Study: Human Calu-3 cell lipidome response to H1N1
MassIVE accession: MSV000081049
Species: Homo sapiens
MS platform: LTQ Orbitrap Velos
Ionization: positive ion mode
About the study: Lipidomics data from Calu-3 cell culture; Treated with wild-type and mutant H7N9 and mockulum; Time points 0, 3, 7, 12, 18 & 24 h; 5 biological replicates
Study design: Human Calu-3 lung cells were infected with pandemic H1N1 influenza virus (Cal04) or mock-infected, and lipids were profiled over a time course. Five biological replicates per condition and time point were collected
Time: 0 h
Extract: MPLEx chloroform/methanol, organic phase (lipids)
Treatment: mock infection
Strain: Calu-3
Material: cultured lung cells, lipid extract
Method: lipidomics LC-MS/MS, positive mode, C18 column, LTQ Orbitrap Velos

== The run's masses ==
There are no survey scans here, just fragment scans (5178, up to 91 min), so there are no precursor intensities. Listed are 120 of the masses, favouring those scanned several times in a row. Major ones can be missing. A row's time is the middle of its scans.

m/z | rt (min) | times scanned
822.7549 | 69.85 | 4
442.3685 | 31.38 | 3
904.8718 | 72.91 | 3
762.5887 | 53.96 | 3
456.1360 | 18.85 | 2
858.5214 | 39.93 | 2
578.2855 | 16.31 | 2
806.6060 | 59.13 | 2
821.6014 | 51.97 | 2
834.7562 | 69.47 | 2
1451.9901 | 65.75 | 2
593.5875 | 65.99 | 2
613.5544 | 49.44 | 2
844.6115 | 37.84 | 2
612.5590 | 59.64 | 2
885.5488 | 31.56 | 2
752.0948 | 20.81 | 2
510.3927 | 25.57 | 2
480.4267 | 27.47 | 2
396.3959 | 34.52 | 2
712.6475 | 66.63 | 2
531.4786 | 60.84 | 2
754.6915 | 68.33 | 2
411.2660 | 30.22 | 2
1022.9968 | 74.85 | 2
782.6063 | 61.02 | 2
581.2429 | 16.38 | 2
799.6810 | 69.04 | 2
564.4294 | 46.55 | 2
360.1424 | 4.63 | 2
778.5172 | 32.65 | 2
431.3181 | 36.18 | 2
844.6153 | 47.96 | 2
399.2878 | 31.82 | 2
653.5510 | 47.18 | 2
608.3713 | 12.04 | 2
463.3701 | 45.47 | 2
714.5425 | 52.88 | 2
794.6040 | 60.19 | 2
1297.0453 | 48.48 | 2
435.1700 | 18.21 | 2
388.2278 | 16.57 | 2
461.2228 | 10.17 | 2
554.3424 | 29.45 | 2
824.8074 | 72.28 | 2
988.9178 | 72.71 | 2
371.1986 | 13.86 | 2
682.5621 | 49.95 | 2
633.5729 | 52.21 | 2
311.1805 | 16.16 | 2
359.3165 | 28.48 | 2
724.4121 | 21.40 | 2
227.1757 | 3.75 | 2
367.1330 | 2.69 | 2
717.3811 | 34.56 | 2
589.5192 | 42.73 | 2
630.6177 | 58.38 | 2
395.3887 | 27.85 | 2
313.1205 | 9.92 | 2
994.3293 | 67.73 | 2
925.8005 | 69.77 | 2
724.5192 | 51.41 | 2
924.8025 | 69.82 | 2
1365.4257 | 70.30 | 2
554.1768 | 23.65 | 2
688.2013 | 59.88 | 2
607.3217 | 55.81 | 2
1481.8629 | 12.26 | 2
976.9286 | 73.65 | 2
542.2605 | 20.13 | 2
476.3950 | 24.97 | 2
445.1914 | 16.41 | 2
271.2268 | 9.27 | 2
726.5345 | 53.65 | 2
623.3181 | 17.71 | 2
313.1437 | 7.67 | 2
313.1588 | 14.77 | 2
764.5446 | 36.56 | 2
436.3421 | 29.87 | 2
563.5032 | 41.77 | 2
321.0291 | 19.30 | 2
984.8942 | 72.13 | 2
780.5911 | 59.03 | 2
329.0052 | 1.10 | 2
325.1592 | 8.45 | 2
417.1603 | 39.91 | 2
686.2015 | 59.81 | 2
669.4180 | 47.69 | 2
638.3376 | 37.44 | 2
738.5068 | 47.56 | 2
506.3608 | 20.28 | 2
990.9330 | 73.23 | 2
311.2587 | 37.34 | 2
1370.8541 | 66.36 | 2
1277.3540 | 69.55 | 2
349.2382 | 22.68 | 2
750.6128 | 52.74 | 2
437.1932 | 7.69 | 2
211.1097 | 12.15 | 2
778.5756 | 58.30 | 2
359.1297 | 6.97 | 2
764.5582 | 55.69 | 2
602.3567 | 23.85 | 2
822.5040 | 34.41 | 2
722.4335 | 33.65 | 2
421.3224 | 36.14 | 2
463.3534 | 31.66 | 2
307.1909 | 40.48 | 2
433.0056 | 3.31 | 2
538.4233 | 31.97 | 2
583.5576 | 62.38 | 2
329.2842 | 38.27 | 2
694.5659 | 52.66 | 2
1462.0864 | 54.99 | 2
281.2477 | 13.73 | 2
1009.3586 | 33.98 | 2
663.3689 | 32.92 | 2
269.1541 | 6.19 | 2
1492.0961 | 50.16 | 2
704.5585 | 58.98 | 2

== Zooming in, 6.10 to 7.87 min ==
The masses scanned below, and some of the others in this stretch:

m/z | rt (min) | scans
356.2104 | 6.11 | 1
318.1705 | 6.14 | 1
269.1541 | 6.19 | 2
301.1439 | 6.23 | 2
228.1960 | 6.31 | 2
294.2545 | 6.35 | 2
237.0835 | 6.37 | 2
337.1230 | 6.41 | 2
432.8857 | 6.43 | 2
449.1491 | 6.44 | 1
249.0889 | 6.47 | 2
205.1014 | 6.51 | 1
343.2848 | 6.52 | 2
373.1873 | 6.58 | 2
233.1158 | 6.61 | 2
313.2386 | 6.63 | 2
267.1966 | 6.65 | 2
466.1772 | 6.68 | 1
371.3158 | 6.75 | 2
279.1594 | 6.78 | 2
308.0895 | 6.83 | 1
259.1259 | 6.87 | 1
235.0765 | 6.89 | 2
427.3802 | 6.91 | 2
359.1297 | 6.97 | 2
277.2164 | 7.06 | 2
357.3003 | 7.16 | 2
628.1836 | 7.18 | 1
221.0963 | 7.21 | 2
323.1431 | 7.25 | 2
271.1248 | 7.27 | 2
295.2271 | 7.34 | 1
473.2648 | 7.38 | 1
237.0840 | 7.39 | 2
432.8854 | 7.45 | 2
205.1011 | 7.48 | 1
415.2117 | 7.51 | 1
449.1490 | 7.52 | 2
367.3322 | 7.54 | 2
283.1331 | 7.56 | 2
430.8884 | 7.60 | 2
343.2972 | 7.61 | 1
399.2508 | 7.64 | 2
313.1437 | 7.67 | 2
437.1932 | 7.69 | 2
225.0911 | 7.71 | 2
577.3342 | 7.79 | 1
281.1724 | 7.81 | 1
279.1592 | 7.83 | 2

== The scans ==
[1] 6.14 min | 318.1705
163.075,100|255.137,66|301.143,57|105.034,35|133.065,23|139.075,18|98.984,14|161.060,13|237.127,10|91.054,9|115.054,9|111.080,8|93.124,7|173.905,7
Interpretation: Ion C18H24NO4+, likely [M+NH4]+ of C18H20O4; structure open. Estimated probability 0.89.
Peak formulas, by exact mass:
  301.143 C18H21O4+ (loss of NH3)
  255.137 C17H19O2+ (loss of CH5NO2)
  237.127 C17H17O+
  163.075 C10H11O2+
  161.060 C10H9O2+
  139.075 C8H11O2+
  133.065 C9H9O+
  115.054 C9H7+
  111.080 C7H11O+
  105.034 C7H5O+
  91.054 C7H7+

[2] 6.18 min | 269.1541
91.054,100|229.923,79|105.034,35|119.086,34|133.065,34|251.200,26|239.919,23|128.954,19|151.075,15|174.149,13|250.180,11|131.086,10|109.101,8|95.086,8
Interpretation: Tentative composition C18H21O2+. Estimated probability 0.59.
Peak formulas, by exact mass:
  151.075 C9H11O2+
  133.065 C9H9O+
  131.086 C10H11+
  119.086 C9H11+
  109.101 C8H13+
  105.034 C7H5O+
  95.086 C7H11+
  91.054 C7H7+

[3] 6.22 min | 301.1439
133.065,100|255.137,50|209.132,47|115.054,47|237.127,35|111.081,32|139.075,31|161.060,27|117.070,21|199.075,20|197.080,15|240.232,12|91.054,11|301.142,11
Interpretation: Composition C18H21O4+; not identified further. Estimated probability 1.00.
Peak formulas, by exact mass:
  301.142 C18H21O4+ precursor
  255.137 C17H19O2+ (loss of CH2O2)
  237.127 C17H17O+ (loss of CH2O2 + H2O)
  209.132 C16H17+ (loss of C2H4O4)
  199.075 C13H11O2+
  197.080 C10H13O4+
  161.060 C10H9O2+
  139.075 C8H11O2+
  133.065 C9H9O+
  117.070 C9H9+
  115.054 C9H7+
  111.081 C7H11O+
  91.054 C7H7+

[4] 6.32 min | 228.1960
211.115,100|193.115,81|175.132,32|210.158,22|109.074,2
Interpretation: Tentative composition C13H26NO2+. Some main peaks are unassigned, so the spectrum may be mixed.

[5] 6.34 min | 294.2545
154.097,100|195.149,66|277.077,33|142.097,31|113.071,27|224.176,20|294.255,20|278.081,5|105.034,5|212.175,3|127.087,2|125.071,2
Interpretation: Tentative composition C17H32N3O+. Estimated probability 0.50.
Peak formulas, by exact mass:
  294.255 C17H32N3O+ precursor
  224.176 C12H22N3O+ (loss of C5H10)
  195.149 C11H19N2O+ (loss of C6H13N)
  154.097 C7H12N3O+
  142.097 C6H12N3O+
  113.071 C5H9N2O+
  105.034 C7H5O+

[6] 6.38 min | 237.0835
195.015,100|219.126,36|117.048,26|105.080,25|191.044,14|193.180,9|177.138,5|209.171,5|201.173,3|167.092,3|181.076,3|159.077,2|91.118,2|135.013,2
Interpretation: Reads as inorganic or metal-containing ion. This scan alone may not settle the call. Estimated probability 0.91.

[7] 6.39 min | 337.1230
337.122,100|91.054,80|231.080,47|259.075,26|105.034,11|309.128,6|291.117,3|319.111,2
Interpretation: Tentative composition C24H17O2+. Estimated probability 0.51.
Peak formulas, by exact mass:
  337.122 C24H17O2+ precursor
  309.128 C23H17O+ (loss of CO)
  259.075 C18H11O2+ (loss of C6H6)
  231.080 C17H11O+
  105.034 C7H5O+
  91.054 C7H7+

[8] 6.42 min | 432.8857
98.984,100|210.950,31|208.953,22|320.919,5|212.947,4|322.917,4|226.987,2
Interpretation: Reads as inorganic or metal-containing ion. Estimated probability 0.80.

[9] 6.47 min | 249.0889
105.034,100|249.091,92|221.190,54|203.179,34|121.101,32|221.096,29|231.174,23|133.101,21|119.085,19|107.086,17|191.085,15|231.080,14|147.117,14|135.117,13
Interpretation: Low-mass fragments fit 135.117 C10H15+, 121.101 C9H13+, 119.085 C9H11+, 107.086 C8H11+.

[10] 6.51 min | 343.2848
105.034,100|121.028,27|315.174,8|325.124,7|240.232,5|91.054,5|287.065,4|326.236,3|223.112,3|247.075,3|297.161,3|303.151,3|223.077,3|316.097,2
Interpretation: Ranked ion formulas (unconfirmed): C20H39O4+, score 0.57. The first would be C20H38O4 as [M+H]+. Assuming C20H39O4+: assigned product ions: 105.034 C7H5O+, 91.054 C7H7+.

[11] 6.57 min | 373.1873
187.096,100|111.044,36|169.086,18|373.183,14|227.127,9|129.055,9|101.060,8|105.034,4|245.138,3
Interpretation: The ion at 187.096 would be the monomer if this is a proton-bound dimer. Ranked ion formulas (unconfirmed): C18H29O8+, score 0.23. Low-mass fragments fit 129.055 C6H9O3+, 111.044 C6H7O2+, 101.060 C5H9O2+.

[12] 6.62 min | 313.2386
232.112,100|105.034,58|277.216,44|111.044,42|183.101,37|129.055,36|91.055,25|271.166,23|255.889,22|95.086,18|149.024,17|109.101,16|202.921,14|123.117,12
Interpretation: Low-mass fragments fit 129.055 C6H9O3+, 123.117 C9H15+, 111.044 C6H7O2+, 109.101 C8H13+, 95.086 C7H11+, 91.055 C7H7+. Commonly read as 91.055 (benzyl or tropylium), though other structures fit.

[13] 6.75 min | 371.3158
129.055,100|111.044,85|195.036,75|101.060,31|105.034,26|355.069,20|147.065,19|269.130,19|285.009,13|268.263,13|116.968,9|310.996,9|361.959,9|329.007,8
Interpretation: Tentatively Di(2-ethylhexyl) adipate, CCCCC(CC)COC(=O)CCCCC(=O)OCC(CC)CCCC or a related isomer (C22H42O4, [M+H]+). Estimated probability 0.70. Class: Fatty Acyls.
Ranked candidates for C22H42O4 [M+H]+:
  39% Di(2-ethylhexyl) adipate, CCCCC(CC)COC(=O)CCCCC(=O)OCC(CC)CCCC
  5% Dioctyl adipate, CCCCCCCCOC(=O)CCCCC(=O)OCCCCCCCC
  56% something else
Peak formulas, by exact mass:
  147.065 C6H11O4+
  129.055 C6H9O3+
  111.044 C6H7O2+
  105.034 C7H5O+
  101.060 C5H9O2+

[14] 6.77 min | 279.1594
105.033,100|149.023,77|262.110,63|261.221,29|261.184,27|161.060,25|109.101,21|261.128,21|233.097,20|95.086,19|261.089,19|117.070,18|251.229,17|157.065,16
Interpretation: Ion C16H23O4+, likely [M+H]+ of C16H22O4; structure open. Estimated probability 0.92.
Peak formulas, by exact mass:
  161.060 C10H9O2+
  149.023 C8H5O3+
  117.070 C9H9+
  109.101 C8H13+
  105.033 C7H5O+
  95.086 C7H11+

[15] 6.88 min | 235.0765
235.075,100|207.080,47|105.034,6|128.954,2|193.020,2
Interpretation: Tentative composition C16H11O2+. Estimated probability 0.85.
Peak formulas, by exact mass:
  235.075 C16H11O2+ precursor
  207.080 C15H11O+ (loss of CO)
  105.034 C7H5O+

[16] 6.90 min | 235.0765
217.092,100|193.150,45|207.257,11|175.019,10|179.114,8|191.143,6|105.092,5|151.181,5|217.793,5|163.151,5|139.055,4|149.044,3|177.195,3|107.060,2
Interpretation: Tentative composition C16H11O2+. This scan alone may not settle the call. Some main peaks are unassigned, so the spectrum may be mixed.

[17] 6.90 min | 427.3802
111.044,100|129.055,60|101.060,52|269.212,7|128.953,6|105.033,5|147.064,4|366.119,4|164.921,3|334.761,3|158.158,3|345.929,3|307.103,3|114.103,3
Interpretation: Ion C26H51O4+, likely [M+H]+ of C26H50O4; structure open. Estimated probability 0.99. Class: Fatty Acyls.
Ranked candidates for C26H50O4 [M+H]+:
  21% bis(8-methylnonyl) hexanedioate, CC(C)CCCCCCCOC(=O)CCCCC(=O)OCCCCCCCC(C)C
  8% didecyl hexanedioate, CCCCCCCCCCOC(=O)CCCCC(=O)OCCCCCCCCCC
  3% bis(5-methyl-2-propan-2-ylhexyl) hexanedioate, CC(C)CCC(COC(=O)CCCCC(=O)OCC(CCC(C)C)C(C)C)C(C)C
  68% something else
Peak formulas, by exact mass:
  269.212 C16H29O3+
  147.064 C6H11O4+
  129.055 C6H9O3+
  111.044 C6H7O2+
  105.033 C7H5O+
  101.060 C5H9O2+

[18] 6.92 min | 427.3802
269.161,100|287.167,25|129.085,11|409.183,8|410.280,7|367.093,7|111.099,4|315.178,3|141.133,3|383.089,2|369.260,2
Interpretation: Composition C26H51O4+; not identified further. This scan alone may not settle the call. Some main peaks are unassigned, so the spectrum may be mixed.

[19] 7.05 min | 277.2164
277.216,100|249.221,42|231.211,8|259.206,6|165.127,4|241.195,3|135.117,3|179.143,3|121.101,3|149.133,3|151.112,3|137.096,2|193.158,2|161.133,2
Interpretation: Composition C18H29O2+; not identified further. Estimated probability 1.00.
Peak formulas, by exact mass:
  277.216 C18H29O2+ precursor
  259.206 C18H27O+ (loss of H2O)
  249.221 C17H29O+ (loss of CO)
  241.195 C18H25+ (loss of 2 H2O)
  231.211 C17H27+ (loss of CH2O2)
  193.158 C13H21O+ (loss of C5H8O)
  179.143 C12H19O+ (loss of C6H10O)
  165.127 C11H17O+
  161.133 C12H17+
  151.112 C10H15O+
  149.133 C11H17+
  137.096 C9H13O+
  135.117 C10H15+
  121.101 C9H13+

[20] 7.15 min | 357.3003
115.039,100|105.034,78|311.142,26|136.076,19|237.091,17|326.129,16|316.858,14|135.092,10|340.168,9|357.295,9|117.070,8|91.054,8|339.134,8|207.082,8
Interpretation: Ion C21H41O4+, likely [M+H]+ of C21H40O4; structure open. Estimated probability 0.92. Class: Fatty Acyls. This scan alone may not settle the call.
Peak formulas, by exact mass:
  117.070 C9H9+
  115.039 C5H7O3+
  105.034 C7H5O+
  91.054 C7H7+

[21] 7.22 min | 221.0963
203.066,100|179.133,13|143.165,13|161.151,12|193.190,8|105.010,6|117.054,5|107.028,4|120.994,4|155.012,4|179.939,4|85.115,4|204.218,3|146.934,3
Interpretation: Composition C16H13O+; not identified further. This scan alone may not settle the call. Some main peaks are unassigned, so the spectrum may be mixed.

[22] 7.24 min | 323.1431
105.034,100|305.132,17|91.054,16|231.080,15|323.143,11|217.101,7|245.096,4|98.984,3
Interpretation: Formula only (level 4): ion C24H19O+; adduct uncertain.
Peak formulas, by exact mass:
  323.143 C24H19O+ precursor
  305.132 C24H17+ (loss of H2O)
  231.080 C17H11O+ (loss of C7H8)
  217.101 C17H13+
  105.034 C7H5O+
  91.054 C7H7+

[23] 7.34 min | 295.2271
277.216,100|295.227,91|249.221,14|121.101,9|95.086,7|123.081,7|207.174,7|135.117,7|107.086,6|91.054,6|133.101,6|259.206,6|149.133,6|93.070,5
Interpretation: Ion C18H31O3+, likely [M+H]+ of C18H30O3; structure open. Estimated probability 0.87.
Ranked candidates for C18H30O3 [M+H]+:
  8% 13-(3-oxocyclopenten-1-yl)tridecanoic acid, O=C(O)CCCCCCCCCCCCC1=CC(=O)CC1
  4% CCCCCC1=C(CCCCCCCC(=O)O)CCC1=O (in silico)
  4% 8-((1R,5S)-2-oxo-5-pentylcyclopent-3-en-1-yl)octanoic acid, CCCCCC1C=CC(=O)C1CCCCCCCC(=O)O
  84% something else
Peak formulas, by exact mass:
  295.227 C18H31O3+ precursor
  277.216 C18H29O2+ (loss of H2O)
  259.206 C18H27O+ (loss of 2 H2O)
  249.221 C17H29O+ (loss of CH2O2)
  207.174 C14H23O+ (loss of C4H8O2)
  149.133 C11H17+
  135.117 C10H15+
  133.101 C10H13+
  123.081 C8H11O+
  121.101 C9H13+
  107.086 C8H11+
  95.086 C7H11+
  93.070 C7H9+
  91.054 C7H7+

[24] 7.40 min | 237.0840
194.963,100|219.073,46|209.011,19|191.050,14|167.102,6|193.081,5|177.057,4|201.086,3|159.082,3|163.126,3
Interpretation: Reads as inorganic or metal-containing ion. This scan alone may not settle the call. Estimated probability 0.90.

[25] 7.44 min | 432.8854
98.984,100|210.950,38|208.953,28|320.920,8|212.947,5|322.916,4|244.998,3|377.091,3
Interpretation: Reads as inorganic or metal-containing ion. Estimated probability 0.80.

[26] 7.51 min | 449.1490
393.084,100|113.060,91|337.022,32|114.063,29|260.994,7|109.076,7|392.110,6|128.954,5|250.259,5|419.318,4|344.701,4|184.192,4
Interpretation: Low-mass fragments fit 113.060 C6H9O2+, 109.076 C6H9N2+.

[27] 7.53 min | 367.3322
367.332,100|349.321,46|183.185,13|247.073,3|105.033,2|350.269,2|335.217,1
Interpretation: Composition C22H43N2O2+; not identified further. Estimated probability 0.95.
Peak formulas, by exact mass:
  367.332 C22H43N2O2+ precursor
  349.321 C22H41N2O+ (loss of H2O)
  183.185 C11H23N2+
  105.033 C7H5O+

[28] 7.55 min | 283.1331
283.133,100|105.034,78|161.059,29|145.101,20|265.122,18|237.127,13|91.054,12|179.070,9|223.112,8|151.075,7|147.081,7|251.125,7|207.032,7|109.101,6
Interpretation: Composition C18H19O3+; not identified further. Estimated probability 1.00.
Peak formulas, by exact mass:
  283.133 C18H19O3+ precursor
  265.122 C18H17O2+ (loss of H2O)
  237.127 C17H17O+ (loss of CH2O2)
  223.112 C16H15O+ (loss of C2H4O2)
  179.070 C10H11O3+
  161.059 C10H9O2+
  151.075 C9H11O2+
  147.081 C10H11O+
  145.101 C11H13+
  109.101 C8H13+
  105.034 C7H5O+
  91.054 C7H7+

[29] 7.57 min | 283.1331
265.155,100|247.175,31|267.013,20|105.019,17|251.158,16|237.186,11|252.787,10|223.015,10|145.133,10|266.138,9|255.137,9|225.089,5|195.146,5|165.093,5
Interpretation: Composition C18H19O3+; not identified further. This scan alone may not settle the call. Some main peaks are unassigned, so the spectrum may be mixed.

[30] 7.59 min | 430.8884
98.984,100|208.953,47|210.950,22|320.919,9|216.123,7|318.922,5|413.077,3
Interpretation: Reads as inorganic or metal-containing ion. Estimated probability 0.80.

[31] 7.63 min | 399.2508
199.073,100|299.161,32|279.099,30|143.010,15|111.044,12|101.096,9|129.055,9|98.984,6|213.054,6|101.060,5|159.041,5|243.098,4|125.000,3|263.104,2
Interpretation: Level 3: C18H39O7P | [M+H]+ | Tri(butoxyethyl)phosphate or isomer | CCCCOCCOP(=O)(OCCOCCCC)OCCOCCCC. Class: Organic acids and derivatives > Organic phosphoric acids and derivatives.
Peak formulas, by exact mass:
  299.161 C12H28O6P+
  243.098 C8H20O6P+
  199.073 C6H16O5P+
  143.010 C2H8O5P+
  125.000 C2H6O4P+
  101.096 C6H13O+
  98.984 H4O4P+

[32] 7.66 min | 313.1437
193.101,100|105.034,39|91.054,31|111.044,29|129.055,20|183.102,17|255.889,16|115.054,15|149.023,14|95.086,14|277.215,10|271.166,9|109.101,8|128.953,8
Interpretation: Ion C19H21O4+, likely [M+H]+ of C19H20O4; structure open. Estimated probability 0.82.
Peak formulas, by exact mass:
  193.101 C15H13+
  183.102 C10H15O3+
  149.023 C8H5O3+
  129.055 C6H9O3+
  115.054 C9H7+
  111.044 C6H7O2+
  109.101 C8H13+
  105.034 C7H5O+
  95.086 C7H11+
  91.054 C7H7+

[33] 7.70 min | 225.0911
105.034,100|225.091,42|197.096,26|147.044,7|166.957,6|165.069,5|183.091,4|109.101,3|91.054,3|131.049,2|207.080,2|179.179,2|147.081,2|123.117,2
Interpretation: Ion C15H13O2+, likely [M+H]+ of C15H12O2; structure open. Estimated probability 0.85.
Ranked candidates for C15H12O2 [M+H]+:
  19% Dibenzoylmethane, O=C(CC(=O)c1ccccc1)c1ccccc1
  4% phenyl-(3-phenyloxiran-2-yl)methanone, O=C(c1ccccc1)C1OC1c1ccccc1
  77% something else
Peak formulas, by exact mass:
  225.091 C15H13O2+ precursor
  197.096 C14H13O+ (loss of CO)
  165.069 C13H9+ (loss of C2H4O2)
  147.044 C9H7O2+ (loss of C6H6)
  105.034 C7H5O+

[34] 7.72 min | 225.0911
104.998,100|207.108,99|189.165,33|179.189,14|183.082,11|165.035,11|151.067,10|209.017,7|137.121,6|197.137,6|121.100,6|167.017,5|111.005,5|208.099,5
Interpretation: Composition C15H13O2+; not identified further. This scan alone may not settle the call. Some main peaks are unassigned, so the spectrum may be mixed.

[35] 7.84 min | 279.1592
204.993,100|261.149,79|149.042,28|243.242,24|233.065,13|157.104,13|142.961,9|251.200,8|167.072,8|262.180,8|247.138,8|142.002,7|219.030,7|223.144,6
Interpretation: Tentative composition C16H23O4+. Some main peaks are unassigned, so the spectrum may be mixed.

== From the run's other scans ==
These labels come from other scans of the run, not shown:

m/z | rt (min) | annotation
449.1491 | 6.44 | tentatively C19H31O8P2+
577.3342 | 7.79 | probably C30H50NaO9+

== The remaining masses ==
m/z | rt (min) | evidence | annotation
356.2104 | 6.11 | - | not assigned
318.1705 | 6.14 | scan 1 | probably C18H20O4 [M+NH4]+
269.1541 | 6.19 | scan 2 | tentatively C18H21O2+
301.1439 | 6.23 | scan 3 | C18H21O4+
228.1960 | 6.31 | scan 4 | tentatively C13H26NO2+ (the spectrum may be mixed)
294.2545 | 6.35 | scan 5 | tentatively C17H32N3O+
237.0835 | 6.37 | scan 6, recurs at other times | probably an inorganic or metal-containing ion (perhaps background, or a peak's tail)
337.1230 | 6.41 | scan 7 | tentatively C24H17O2+
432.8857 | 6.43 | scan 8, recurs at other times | probably an inorganic or metal-containing ion (perhaps background, or a peak's tail)
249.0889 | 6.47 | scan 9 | not assigned
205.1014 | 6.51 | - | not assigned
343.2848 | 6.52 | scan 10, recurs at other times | not assigned (perhaps background, or a peak's tail)
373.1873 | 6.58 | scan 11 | not assigned
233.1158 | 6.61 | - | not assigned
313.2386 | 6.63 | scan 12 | not assigned
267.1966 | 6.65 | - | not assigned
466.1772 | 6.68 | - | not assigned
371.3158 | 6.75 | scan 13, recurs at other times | tentatively Di(2-ethylhexyl) adipate or an isomer, C22H42O4 [M+H]+, usually a lab contaminant (perhaps background, or a peak's tail)
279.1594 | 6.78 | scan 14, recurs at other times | probably C16H22O4 [M+H]+ (perhaps background, or a peak's tail)
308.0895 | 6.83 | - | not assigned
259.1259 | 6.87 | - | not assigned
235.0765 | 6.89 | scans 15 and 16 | tentatively C16H11O2+
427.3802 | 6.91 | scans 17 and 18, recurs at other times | probably C26H50O4 [M+H]+ (perhaps background, or a peak's tail)
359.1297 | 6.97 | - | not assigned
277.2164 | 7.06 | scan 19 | C18H29O2+
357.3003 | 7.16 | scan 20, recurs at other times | probably C21H40O4 [M+H]+ (perhaps background, or a peak's tail)
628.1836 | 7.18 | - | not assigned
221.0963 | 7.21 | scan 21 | probably C16H13O+ (the spectrum may be mixed)
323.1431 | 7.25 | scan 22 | C24H19O+
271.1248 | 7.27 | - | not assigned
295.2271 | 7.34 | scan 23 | probably C18H30O3 [M+H]+
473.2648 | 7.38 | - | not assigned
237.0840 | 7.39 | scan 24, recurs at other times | probably an inorganic or metal-containing ion (perhaps background, or a peak's tail)
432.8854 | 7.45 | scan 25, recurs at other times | probably an inorganic or metal-containing ion (perhaps background, or a peak's tail)
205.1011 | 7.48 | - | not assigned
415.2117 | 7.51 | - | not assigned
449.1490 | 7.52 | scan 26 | not assigned
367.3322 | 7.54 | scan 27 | C22H43N2O2+
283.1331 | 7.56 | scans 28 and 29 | C18H19O3+
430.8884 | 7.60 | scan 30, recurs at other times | probably an inorganic or metal-containing ion (perhaps background, or a peak's tail)
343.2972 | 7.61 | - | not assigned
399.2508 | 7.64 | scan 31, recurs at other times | tentatively Tri(butoxyethyl)phosphate or an isomer, C18H39O7P [M+H]+, usually a lab contaminant (perhaps background, or a peak's tail)
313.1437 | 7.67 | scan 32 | probably C19H20O4 [M+H]+
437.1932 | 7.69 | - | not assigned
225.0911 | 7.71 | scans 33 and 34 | probably C15H12O2 [M+H]+
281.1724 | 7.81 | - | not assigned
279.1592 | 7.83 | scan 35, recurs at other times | tentatively C16H23O4+ (the spectrum may be mixed) (perhaps background, or a peak's tail)